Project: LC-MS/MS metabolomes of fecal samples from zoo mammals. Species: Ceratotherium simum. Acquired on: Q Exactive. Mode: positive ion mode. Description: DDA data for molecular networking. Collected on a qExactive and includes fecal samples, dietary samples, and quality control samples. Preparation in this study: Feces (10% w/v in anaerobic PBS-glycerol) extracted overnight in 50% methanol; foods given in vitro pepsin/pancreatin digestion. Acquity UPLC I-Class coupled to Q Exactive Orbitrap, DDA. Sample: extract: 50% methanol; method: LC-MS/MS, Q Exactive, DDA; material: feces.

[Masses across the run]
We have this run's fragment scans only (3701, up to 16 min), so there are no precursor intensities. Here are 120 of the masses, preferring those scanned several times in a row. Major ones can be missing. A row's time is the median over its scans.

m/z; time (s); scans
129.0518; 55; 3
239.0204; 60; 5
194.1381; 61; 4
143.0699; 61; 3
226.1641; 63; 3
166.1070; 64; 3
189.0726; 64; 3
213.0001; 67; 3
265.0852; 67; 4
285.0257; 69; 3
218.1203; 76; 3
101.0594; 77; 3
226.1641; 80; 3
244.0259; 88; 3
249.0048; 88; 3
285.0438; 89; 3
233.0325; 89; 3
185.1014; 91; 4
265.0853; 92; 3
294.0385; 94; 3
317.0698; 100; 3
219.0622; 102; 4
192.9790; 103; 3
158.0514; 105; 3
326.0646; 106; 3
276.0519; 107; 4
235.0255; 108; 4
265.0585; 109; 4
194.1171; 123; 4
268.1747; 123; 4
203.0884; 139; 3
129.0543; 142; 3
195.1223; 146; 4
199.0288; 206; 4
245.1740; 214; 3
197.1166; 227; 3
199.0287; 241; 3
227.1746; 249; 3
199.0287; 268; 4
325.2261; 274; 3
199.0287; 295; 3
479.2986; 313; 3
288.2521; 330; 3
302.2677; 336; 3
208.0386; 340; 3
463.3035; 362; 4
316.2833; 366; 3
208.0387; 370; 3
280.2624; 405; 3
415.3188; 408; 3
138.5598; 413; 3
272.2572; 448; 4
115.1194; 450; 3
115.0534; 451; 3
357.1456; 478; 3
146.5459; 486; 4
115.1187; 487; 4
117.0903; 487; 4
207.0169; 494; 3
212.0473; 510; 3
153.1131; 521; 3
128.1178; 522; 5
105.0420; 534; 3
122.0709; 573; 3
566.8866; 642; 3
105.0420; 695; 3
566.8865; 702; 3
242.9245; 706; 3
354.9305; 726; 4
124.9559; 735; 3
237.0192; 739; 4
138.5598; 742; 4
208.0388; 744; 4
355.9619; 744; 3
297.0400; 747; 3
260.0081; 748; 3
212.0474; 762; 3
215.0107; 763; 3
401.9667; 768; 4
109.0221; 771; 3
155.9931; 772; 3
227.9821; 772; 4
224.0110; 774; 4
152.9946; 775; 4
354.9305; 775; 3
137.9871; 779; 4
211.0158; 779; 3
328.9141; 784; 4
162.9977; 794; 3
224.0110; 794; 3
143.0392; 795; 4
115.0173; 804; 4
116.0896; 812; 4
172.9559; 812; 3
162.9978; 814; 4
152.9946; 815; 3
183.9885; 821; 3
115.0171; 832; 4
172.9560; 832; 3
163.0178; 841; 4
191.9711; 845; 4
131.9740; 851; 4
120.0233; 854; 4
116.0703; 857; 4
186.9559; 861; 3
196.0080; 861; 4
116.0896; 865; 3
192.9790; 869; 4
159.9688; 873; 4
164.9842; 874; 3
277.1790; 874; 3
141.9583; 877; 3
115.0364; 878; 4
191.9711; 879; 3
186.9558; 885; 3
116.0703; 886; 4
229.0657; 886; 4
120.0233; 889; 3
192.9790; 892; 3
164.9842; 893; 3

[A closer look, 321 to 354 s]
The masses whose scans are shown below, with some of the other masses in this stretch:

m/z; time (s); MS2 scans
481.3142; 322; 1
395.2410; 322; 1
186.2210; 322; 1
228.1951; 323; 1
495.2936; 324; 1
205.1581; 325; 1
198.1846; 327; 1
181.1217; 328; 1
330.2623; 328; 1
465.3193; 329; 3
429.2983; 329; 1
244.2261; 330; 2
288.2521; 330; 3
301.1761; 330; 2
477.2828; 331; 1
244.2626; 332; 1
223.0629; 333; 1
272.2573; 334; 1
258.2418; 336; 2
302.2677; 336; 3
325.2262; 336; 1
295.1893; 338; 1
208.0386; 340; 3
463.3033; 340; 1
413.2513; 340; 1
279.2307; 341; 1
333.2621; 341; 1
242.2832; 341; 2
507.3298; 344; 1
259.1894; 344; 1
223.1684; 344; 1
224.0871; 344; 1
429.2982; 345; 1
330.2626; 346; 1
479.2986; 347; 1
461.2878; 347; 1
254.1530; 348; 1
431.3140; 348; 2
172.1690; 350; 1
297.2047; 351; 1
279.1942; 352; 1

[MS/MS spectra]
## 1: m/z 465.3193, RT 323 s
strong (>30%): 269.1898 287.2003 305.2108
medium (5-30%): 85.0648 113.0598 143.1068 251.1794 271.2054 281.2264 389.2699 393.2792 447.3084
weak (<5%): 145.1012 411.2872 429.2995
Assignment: C27H45O6+; most likely C27H44O6 as [M+H]+. No structure assigned. Estimated probability 0.96. Likely class: Steroids and steroid derivatives.
Peaks: m/z 429.2995 C27H41O4+ (loss of 2 H2O); m/z 393.2792 C27H37O2+; m/z 305.2108 C19H29O3+; m/z 287.2003 C19H27O2+; m/z 271.2054 C19H27O+; m/z 251.1794 C19H23+; m/z 145.1012 C11H13+; m/z 143.1068 C8H15O2+; m/z 113.0598 C6H9O2+; m/z 85.0648 C5H9O+
Possible structures for C27H44O6 [M+H]+ (probability): atroviolacegenin, CC1C2C(CC3C4CC(O)C5CC(O)C(O)CC5(C)C4CCC32C)OC12CCC(CO)CO2 30%; something else 70%

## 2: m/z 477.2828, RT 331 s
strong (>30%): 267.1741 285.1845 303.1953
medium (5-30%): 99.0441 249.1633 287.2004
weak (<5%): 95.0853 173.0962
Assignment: C27H41O7+; most likely C27H40O7 as [M+H]+. No structure assigned. Estimated probability 0.86.
Peaks: m/z 303.1953 C19H27O3+; m/z 287.2004 C19H27O2+; m/z 285.1845 C19H25O2+; m/z 267.1741 C19H23O+; m/z 249.1633 C19H21+; m/z 173.0962 C12H13O+; m/z 99.0441 C5H7O2+; m/z 95.0853 C7H11+

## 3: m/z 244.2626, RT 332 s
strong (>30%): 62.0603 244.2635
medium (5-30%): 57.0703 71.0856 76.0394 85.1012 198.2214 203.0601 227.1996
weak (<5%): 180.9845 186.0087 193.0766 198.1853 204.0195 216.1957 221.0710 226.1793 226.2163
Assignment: C15H34NO+; most likely C15H33NO as [M+H]+. No structure assigned. Estimated probability 0.99.
Peaks: m/z 244.2635 C15H34NO+ (precursor); m/z 198.2214 C13H28N+ (loss of C2H6O); m/z 85.1012 C6H13+; m/z 71.0856 C5H11+; m/z 62.0603 C2H8NO+; m/z 57.0703 C4H9+
Possible structures for C15H33NO [M+H]+ (probability): 2-(tridecan-2-ylamino)ethanol, CCCCCCCCCCCC(C)NCCO 49%; 2-tridecoxyethanamine, CCCCCCCCCCCCCOCCN 4%; 1-(tridecan-2-ylamino)ethanol, CCCCCCCCCCCC(C)NC(C)O 3%; something else 44%

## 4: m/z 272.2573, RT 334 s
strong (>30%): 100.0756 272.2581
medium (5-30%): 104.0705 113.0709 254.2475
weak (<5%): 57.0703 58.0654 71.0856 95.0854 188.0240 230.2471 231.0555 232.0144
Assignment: C16H34NO2+; most likely C16H33NO2 as [M+H]+. No structure assigned. Estimated probability 0.86.
Peaks: m/z 272.2581 C16H34NO2+ (precursor); m/z 254.2475 C16H32NO+ (loss of H2O); m/z 230.2471 C14H32NO+ (loss of C2H2O); m/z 104.0705 C4H10NO2+; m/z 100.0756 C5H10NO+; m/z 95.0854 C7H11+; m/z 71.0856 C5H11+; m/z 58.0654 C3H8N+; m/z 57.0703 C4H9+

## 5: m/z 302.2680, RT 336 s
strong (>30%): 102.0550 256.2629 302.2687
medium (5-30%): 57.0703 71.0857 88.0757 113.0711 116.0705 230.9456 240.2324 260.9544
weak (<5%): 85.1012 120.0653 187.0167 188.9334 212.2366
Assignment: C17H36NO3+; most likely C17H35NO3 as [M+H]+. No structure assigned. Estimated probability 0.97.
Peaks: m/z 302.2687 C17H36NO3+ (precursor); m/z 256.2629 C16H34NO+ (loss of CH2O2); m/z 240.2324 C15H30NO+ (loss of C2H6O2); m/z 212.2366 C14H30N+ (loss of C3H6O3); m/z 120.0653 C4H10NO3+; m/z 116.0705 C5H10NO2+; m/z 102.0550 C4H8NO2+; m/z 88.0757 C4H10NO+; m/z 85.1012 C6H13+; m/z 71.0857 C5H11+; m/z 57.0703 C4H9+

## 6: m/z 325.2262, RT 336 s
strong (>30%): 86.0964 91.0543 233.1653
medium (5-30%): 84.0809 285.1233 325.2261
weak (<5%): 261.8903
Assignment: The ion is C21H29N2O+. Estimated probability 1.00.
Peaks: m/z 325.2261 C21H29N2O+ (precursor); m/z 233.1653 C14H21N2O+ (loss of C7H8); m/z 91.0543 C7H7+; m/z 86.0964 C5H12N+; m/z 84.0809 C5H10N+

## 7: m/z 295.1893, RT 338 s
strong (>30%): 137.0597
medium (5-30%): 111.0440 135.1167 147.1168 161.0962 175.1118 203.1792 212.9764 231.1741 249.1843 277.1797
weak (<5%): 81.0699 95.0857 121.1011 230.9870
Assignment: The ion is C17H27O4+. Estimated probability 0.99.
Peaks: m/z 277.1797 C17H25O3+ (loss of H2O); m/z 249.1843 C16H25O2+ (loss of CH2O2); m/z 231.1741 C16H23O+ (loss of CH2O2 + H2O); m/z 203.1792 C15H23+ (loss of C2H4O4); m/z 175.1118 C12H15O+; m/z 161.0962 C11H13O+; m/z 147.1168 C11H15+; m/z 137.0597 C8H9O2+; m/z 135.1167 C10H15+; m/z 121.1011 C9H13+; m/z 111.0440 C6H7O2+; m/z 95.0857 C7H11+; m/z 81.0699 C6H9+

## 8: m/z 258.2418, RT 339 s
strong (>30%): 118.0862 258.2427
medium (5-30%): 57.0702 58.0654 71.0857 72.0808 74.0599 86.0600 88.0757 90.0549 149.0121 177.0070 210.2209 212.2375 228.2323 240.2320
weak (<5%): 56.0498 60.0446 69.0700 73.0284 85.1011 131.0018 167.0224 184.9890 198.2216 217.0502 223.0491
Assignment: The ion is C15H32NO2+. Estimated probability 0.98.
Peaks: m/z 258.2427 C15H32NO2+ (precursor); m/z 240.2320 C15H30NO+ (loss of H2O); m/z 228.2323 C14H30NO+ (loss of CH2O); m/z 212.2375 C14H30N+ (loss of CH2O2); m/z 210.2209 C14H28N+ (loss of CH4O2); m/z 198.2216 C13H28N+ (loss of C2H4O2); m/z 118.0862 C5H12NO2+; m/z 90.0549 C3H8NO2+; m/z 88.0757 C4H10NO+; m/z 86.0600 C4H8NO+; m/z 85.1011 C6H13+; m/z 74.0599 C3H8NO+; m/z 73.0284 C3H5O2+; m/z 72.0808 C4H10N+; m/z 71.0857 C5H11+; m/z 69.0700 C5H9+; m/z 60.0446 C2H6NO+; m/z 58.0654 C3H8N+; m/z 57.0702 C4H9+; m/z 56.0498 C3H6N+

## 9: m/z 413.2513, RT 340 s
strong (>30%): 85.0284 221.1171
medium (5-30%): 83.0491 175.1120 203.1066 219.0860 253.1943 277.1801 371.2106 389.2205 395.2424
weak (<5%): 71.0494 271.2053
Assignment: Ion formula probably C22H37O7+. Estimated probability 0.80.
Peaks: m/z 395.2424 C22H35O6+ (loss of H2O); m/z 277.1801 C17H25O3+; m/z 271.2053 C19H27O+; m/z 253.1943 C19H25+; m/z 221.1171 C13H17O3+; m/z 219.0860 C9H15O6+; m/z 203.1066 C13H15O2+; m/z 175.1120 C12H15O+; m/z 85.0284 C4H5O2+; m/z 83.0491 C5H7O+; m/z 71.0494 C4H7O+

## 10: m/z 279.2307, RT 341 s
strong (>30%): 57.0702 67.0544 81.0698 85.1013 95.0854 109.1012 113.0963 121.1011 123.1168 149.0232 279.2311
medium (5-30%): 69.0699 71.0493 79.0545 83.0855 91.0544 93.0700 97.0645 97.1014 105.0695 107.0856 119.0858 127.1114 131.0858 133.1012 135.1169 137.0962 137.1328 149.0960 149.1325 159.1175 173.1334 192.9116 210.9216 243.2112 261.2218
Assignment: The ion is C18H31O2+. Estimated probability 1.00. Likely class: Fatty Acyls.
Peaks: m/z 279.2311 C18H31O2+ (precursor); m/z 261.2218 C18H29O+ (loss of H2O); m/z 243.2112 C18H27+ (loss of 2 H2O); m/z 149.1325 C11H17+; m/z 149.0960 C10H13O+; m/z 137.1328 C10H17+; m/z 137.0962 C9H13O+; m/z 135.1169 C10H15+; m/z 133.1012 C10H13+; m/z 131.0858 C10H11+; m/z 127.1114 C8H15O+; m/z 123.1168 C9H15+; m/z 121.1011 C9H13+; m/z 119.0858 C9H11+; m/z 113.0963 C7H13O+; m/z 109.1012 C8H13+; m/z 107.0856 C8H11+; m/z 105.0695 C8H9+; m/z 97.1014 C7H13+; m/z 97.0645 C6H9O+; m/z 95.0854 C7H11+; m/z 93.0700 C7H9+; m/z 91.0544 C7H7+; m/z 85.1013 C6H13+; m/z 83.0855 C6H11+; m/z 81.0698 C6H9+; m/z 79.0545 C6H7+; m/z 71.0493 C4H7O+; m/z 69.0699 C5H9+; m/z 67.0544 C5H7+; m/z 57.0702 C4H9+

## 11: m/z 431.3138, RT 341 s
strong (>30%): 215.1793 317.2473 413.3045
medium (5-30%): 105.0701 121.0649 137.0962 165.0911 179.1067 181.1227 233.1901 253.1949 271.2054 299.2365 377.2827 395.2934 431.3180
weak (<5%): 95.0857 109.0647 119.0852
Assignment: The ion is C27H43O4+. Estimated probability 1.00.
Peaks: m/z 431.3180 C27H43O4+ (precursor); m/z 413.3045 C27H41O3+ (loss of H2O); m/z 395.2934 C27H39O2+ (loss of 2 H2O); m/z 377.2827 C27H37O+ (loss of 3 H2O); m/z 317.2473 C21H33O2+; m/z 299.2365 C21H31O+; m/z 271.2054 C19H27O+; m/z 253.1949 C19H25+; m/z 233.1901 C16H25O+; m/z 215.1793 C16H23+; m/z 181.1227 C11H17O2+; m/z 179.1067 C11H15O2+; m/z 165.0911 C10H13O2+; m/z 137.0962 C9H13O+; m/z 121.0649 C8H9O+; m/z 119.0852 C9H11+; m/z 109.0647 C7H9O+; m/z 105.0701 C8H9+; m/z 95.0857 C7H11+

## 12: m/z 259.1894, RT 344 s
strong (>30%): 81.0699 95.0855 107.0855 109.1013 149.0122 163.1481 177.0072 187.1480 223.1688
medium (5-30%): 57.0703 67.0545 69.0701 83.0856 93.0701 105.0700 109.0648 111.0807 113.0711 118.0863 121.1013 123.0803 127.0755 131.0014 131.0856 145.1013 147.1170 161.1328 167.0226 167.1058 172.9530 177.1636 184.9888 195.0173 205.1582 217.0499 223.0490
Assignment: C14H27O4+; most likely C14H26O4 as [M+H]+. No structure assigned. Estimated probability 0.99.
Peaks: m/z 223.1688 C14H23O2+ (loss of 2 H2O); m/z 205.1582 C14H21O+ (loss of 3 H2O); m/z 187.1480 C14H19+; m/z 177.1636 C13H21+; m/z 163.1481 C12H19+; m/z 161.1328 C12H17+; m/z 147.1170 C11H15+; m/z 145.1013 C11H13+; m/z 131.0856 C10H11+; m/z 127.0755 C7H11O2+; m/z 123.0803 C8H11O+; m/z 121.1013 C9H13+; m/z 111.0807 C7H11O+; m/z 109.1013 C8H13+; m/z 109.0648 C7H9O+; m/z 107.0855 C8H11+; m/z 105.0700 C8H9+; m/z 95.0855 C7H11+; m/z 93.0701 C7H9+; m/z 83.0856 C6H11+; m/z 81.0699 C6H9+; m/z 69.0701 C5H9+; m/z 67.0545 C5H7+; m/z 57.0703 C4H9+

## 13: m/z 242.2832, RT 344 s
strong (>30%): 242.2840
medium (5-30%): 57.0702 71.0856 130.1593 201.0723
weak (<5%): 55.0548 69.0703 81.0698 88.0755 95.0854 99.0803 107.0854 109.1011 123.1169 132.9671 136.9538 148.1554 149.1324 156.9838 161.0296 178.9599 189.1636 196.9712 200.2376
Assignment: The ion is C16H36N+. Estimated probability 1.00.
Peaks: m/z 242.2840 C16H36N+ (precursor); m/z 200.2376 C13H30N+ (loss of C3H6); m/z 130.1593 C8H20N+; m/z 71.0856 C5H11+; m/z 69.0703 C5H9+; m/z 57.0702 C4H9+; m/z 55.0548 C4H7+

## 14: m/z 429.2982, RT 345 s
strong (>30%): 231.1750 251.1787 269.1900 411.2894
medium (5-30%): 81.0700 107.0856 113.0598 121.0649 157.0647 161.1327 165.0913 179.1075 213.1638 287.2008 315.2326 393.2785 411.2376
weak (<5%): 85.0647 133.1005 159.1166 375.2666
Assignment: The ion is C27H41O4+. Estimated probability 1.00.
Peaks: m/z 411.2894 C27H39O3+ (loss of H2O); m/z 393.2785 C27H37O2+ (loss of 2 H2O); m/z 315.2326 C21H31O2+; m/z 287.2008 C19H27O2+; m/z 269.1900 C19H25O+; m/z 251.1787 C19H23+; m/z 231.1750 C16H23O+; m/z 213.1638 C16H21+; m/z 179.1075 C11H15O2+; m/z 165.0913 C10H13O2+; m/z 161.1327 C12H17+; m/z 159.1166 C12H15+; m/z 157.0647 C11H9O+; m/z 133.1005 C10H13+; m/z 121.0649 C8H9O+; m/z 113.0598 C6H9O2+; m/z 107.0856 C8H11+; m/z 85.0647 C5H9O+; m/z 81.0700 C6H9+

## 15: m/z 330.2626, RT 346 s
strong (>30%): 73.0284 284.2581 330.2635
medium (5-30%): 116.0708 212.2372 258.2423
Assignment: The ion is C18H36NO4+. Estimated probability 0.96. Likely class: Carboxylic acids and derivatives.
Peaks: m/z 330.2635 C18H36NO4+ (precursor); m/z 284.2581 C17H34NO2+ (loss of CH2O2); m/z 258.2423 C15H32NO2+ (loss of C3H4O2); m/z 212.2372 C14H30N+; m/z 116.0708 C5H10NO2+; m/z 73.0284 C3H5O2+

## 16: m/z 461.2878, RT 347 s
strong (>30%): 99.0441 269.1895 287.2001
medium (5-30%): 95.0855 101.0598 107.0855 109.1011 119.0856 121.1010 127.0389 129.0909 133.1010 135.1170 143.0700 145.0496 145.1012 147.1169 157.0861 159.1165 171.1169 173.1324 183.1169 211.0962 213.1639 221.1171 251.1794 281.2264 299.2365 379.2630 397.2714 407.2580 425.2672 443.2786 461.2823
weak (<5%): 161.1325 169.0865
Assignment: The ion is C27H41O6+. Estimated probability 1.00.
Peaks: m/z 443.2786 C27H39O5+ (loss of H2O); m/z 425.2672 C27H37O4+ (loss of 2 H2O); m/z 407.2580 C27H35O3+ (loss of 3 H2O); m/z 379.2630 C26H35O2+; m/z 299.2365 C21H31O+; m/z 287.2001 C19H27O2+; m/z 281.2264 C21H29+; m/z 269.1895 C19H25O+; m/z 251.1794 C19H23+; m/z 221.1171 C13H17O3+; m/z 213.1639 C16H21+; m/z 211.0962 C11H15O4+; m/z 183.1169 C14H15+; m/z 173.1324 C13H17+; m/z 171.1169 C13H15+; m/z 169.0865 C9H13O3+; m/z 161.1325 C12H17+; m/z 159.1165 C12H15+; m/z 157.0861 C8H13O3+; m/z 147.1169 C11H15+; m/z 145.1012 C11H13+; m/z 145.0496 C6H9O4+; m/z 143.0700 C7H11O3+; m/z 135.1170 C10H15+; m/z 133.1010 C10H13+; m/z 129.0909 C7H13O2+; m/z 127.0389 C6H7O3+; m/z 121.1010 C9H13+; m/z 119.0856 C9H11+; m/z 109.1011 C8H13+; m/z 107.0855 C8H11+; m/z 101.0598 C5H9O2+; m/z 99.0441 C5H7O2+; m/z 95.0855 C7H11+

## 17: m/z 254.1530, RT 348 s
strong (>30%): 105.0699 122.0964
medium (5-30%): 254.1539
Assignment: C17H20NO+; most likely C17H19NO as [M+H]+. No structure assigned. Estimated probability 0.98.
Peaks: m/z 254.1539 C17H20NO+ (precursor); m/z 122.0964 C8H12N+; m/z 105.0699 C8H9+

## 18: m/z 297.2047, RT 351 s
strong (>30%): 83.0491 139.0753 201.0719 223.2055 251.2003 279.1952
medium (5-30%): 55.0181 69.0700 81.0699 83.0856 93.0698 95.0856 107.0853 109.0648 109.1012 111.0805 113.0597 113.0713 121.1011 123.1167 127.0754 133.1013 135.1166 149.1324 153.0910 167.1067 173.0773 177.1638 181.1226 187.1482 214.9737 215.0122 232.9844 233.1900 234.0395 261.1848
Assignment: The ion is C17H29O4+. Estimated probability 0.97.
Peaks: m/z 279.1952 C17H27O3+ (loss of H2O); m/z 261.1848 C17H25O2+ (loss of 2 H2O); m/z 251.2003 C16H27O2+ (loss of CH2O2); m/z 233.1900 C16H25O+ (loss of CH2O2 + H2O); m/z 223.2055 C15H27O+ (loss of C2H2O3); m/z 187.1482 C14H19+; m/z 181.1226 C11H17O2+; m/z 177.1638 C13H21+; m/z 167.1067 C10H15O2+; m/z 153.0910 C9H13O2+; m/z 149.1324 C11H17+; m/z 139.0753 C8H11O2+; m/z 135.1166 C10H15+; m/z 133.1013 C10H13+; m/z 127.0754 C7H11O2+; m/z 123.1167 C9H15+; m/z 121.1011 C9H13+; m/z 113.0597 C6H9O2+; m/z 111.0805 C7H11O+; m/z 109.1012 C8H13+; m/z 109.0648 C7H9O+; m/z 107.0853 C8H11+; m/z 95.0856 C7H11+; m/z 93.0698 C7H9+; m/z 83.0856 C6H11+; m/z 83.0491 C5H7O+; m/z 81.0699 C6H9+; m/z 69.0700 C5H9+; m/z 55.0181 C3H3O+

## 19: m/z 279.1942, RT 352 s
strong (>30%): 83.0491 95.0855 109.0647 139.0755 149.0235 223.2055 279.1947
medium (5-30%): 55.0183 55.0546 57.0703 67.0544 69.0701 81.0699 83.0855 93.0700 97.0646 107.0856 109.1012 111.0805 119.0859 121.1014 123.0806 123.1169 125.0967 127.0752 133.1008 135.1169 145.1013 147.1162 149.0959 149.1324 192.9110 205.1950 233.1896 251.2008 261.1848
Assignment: The ion is C17H27O3+. Estimated probability 0.99.
Peaks: m/z 279.1947 C17H27O3+ (precursor); m/z 261.1848 C17H25O2+ (loss of H2O); m/z 251.2008 C16H27O2+ (loss of CO); m/z 233.1896 C16H25O+ (loss of CH2O2); m/z 223.2055 C15H27O+ (loss of C2O2); m/z 205.1950 C15H25+ (loss of C2H2O3); m/z 149.1324 C11H17+; m/z 149.0959 C10H13O+; m/z 147.1162 C11H15+; m/z 145.1013 C11H13+; m/z 139.0755 C8H11O2+; m/z 135.1169 C10H15+; m/z 133.1008 C10H13+; m/z 127.0752 C7H11O2+; m/z 125.0967 C8H13O+; m/z 123.1169 C9H15+; m/z 123.0806 C8H11O+; m/z 121.1014 C9H13+; m/z 119.0859 C9H11+; m/z 111.0805 C7H11O+; m/z 109.1012 C8H13+; m/z 109.0647 C7H9O+; m/z 107.0856 C8H11+; m/z 97.0646 C6H9O+; m/z 95.0855 C7H11+; m/z 93.0700 C7H9+; m/z 83.0855 C6H11+; m/z 83.0491 C5H7O+; m/z 81.0699 C6H9+; m/z 69.0701 C5H9+; m/z 67.0544 C5H7+; m/z 57.0703 C4H9+; m/z 55.0546 C4H7+; m/z 55.0183 C3H3O+

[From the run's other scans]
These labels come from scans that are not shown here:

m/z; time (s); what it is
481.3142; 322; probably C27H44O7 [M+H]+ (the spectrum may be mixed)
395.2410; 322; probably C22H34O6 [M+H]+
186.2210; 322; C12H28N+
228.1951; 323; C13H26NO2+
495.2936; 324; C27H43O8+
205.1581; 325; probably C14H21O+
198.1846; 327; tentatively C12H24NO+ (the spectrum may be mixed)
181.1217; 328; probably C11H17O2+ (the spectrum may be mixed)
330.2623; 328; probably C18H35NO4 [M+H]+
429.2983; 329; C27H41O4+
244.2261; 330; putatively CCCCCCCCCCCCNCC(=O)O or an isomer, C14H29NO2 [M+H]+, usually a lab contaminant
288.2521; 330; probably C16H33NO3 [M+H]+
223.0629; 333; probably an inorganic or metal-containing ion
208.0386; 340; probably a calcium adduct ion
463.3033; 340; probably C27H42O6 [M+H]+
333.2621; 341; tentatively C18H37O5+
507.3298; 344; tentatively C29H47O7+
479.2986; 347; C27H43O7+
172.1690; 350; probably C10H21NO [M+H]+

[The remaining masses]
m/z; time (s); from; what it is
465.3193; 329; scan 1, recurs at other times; probably C27H44O6 [M+H]+ (perhaps background, or a peak's tail)
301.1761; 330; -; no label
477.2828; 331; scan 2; probably C27H40O7 [M+H]+
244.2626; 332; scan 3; probably C15H33NO [M+H]+
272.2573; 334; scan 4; probably C16H33NO2 [M+H]+
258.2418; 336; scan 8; C15H32NO2+
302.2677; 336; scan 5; probably C17H35NO3 [M+H]+
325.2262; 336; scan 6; C21H29N2O+
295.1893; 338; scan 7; C17H27O4+
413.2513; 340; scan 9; tentatively C22H37O7+
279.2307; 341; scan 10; C18H31O2+
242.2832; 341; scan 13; C16H36N+
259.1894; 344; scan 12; probably C14H26O4 [M+H]+
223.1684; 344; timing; probably [M+H-2H2O]+ of the molecule that gives 259.1894 (C14H26O4)
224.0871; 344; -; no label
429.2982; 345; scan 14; C27H41O4+
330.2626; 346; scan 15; C18H36NO4+
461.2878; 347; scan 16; C27H41O6+
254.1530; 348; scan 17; probably C17H19NO [M+H]+
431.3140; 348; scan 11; C27H43O4+
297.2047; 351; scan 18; C17H29O4+
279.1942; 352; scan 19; C17H27O3+

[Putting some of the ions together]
- At 344 s, 2 masses probably come from one molecule, C14H26O4: 259.1894 [M+H]+ and 223.1684 [M+H-2H2O]+.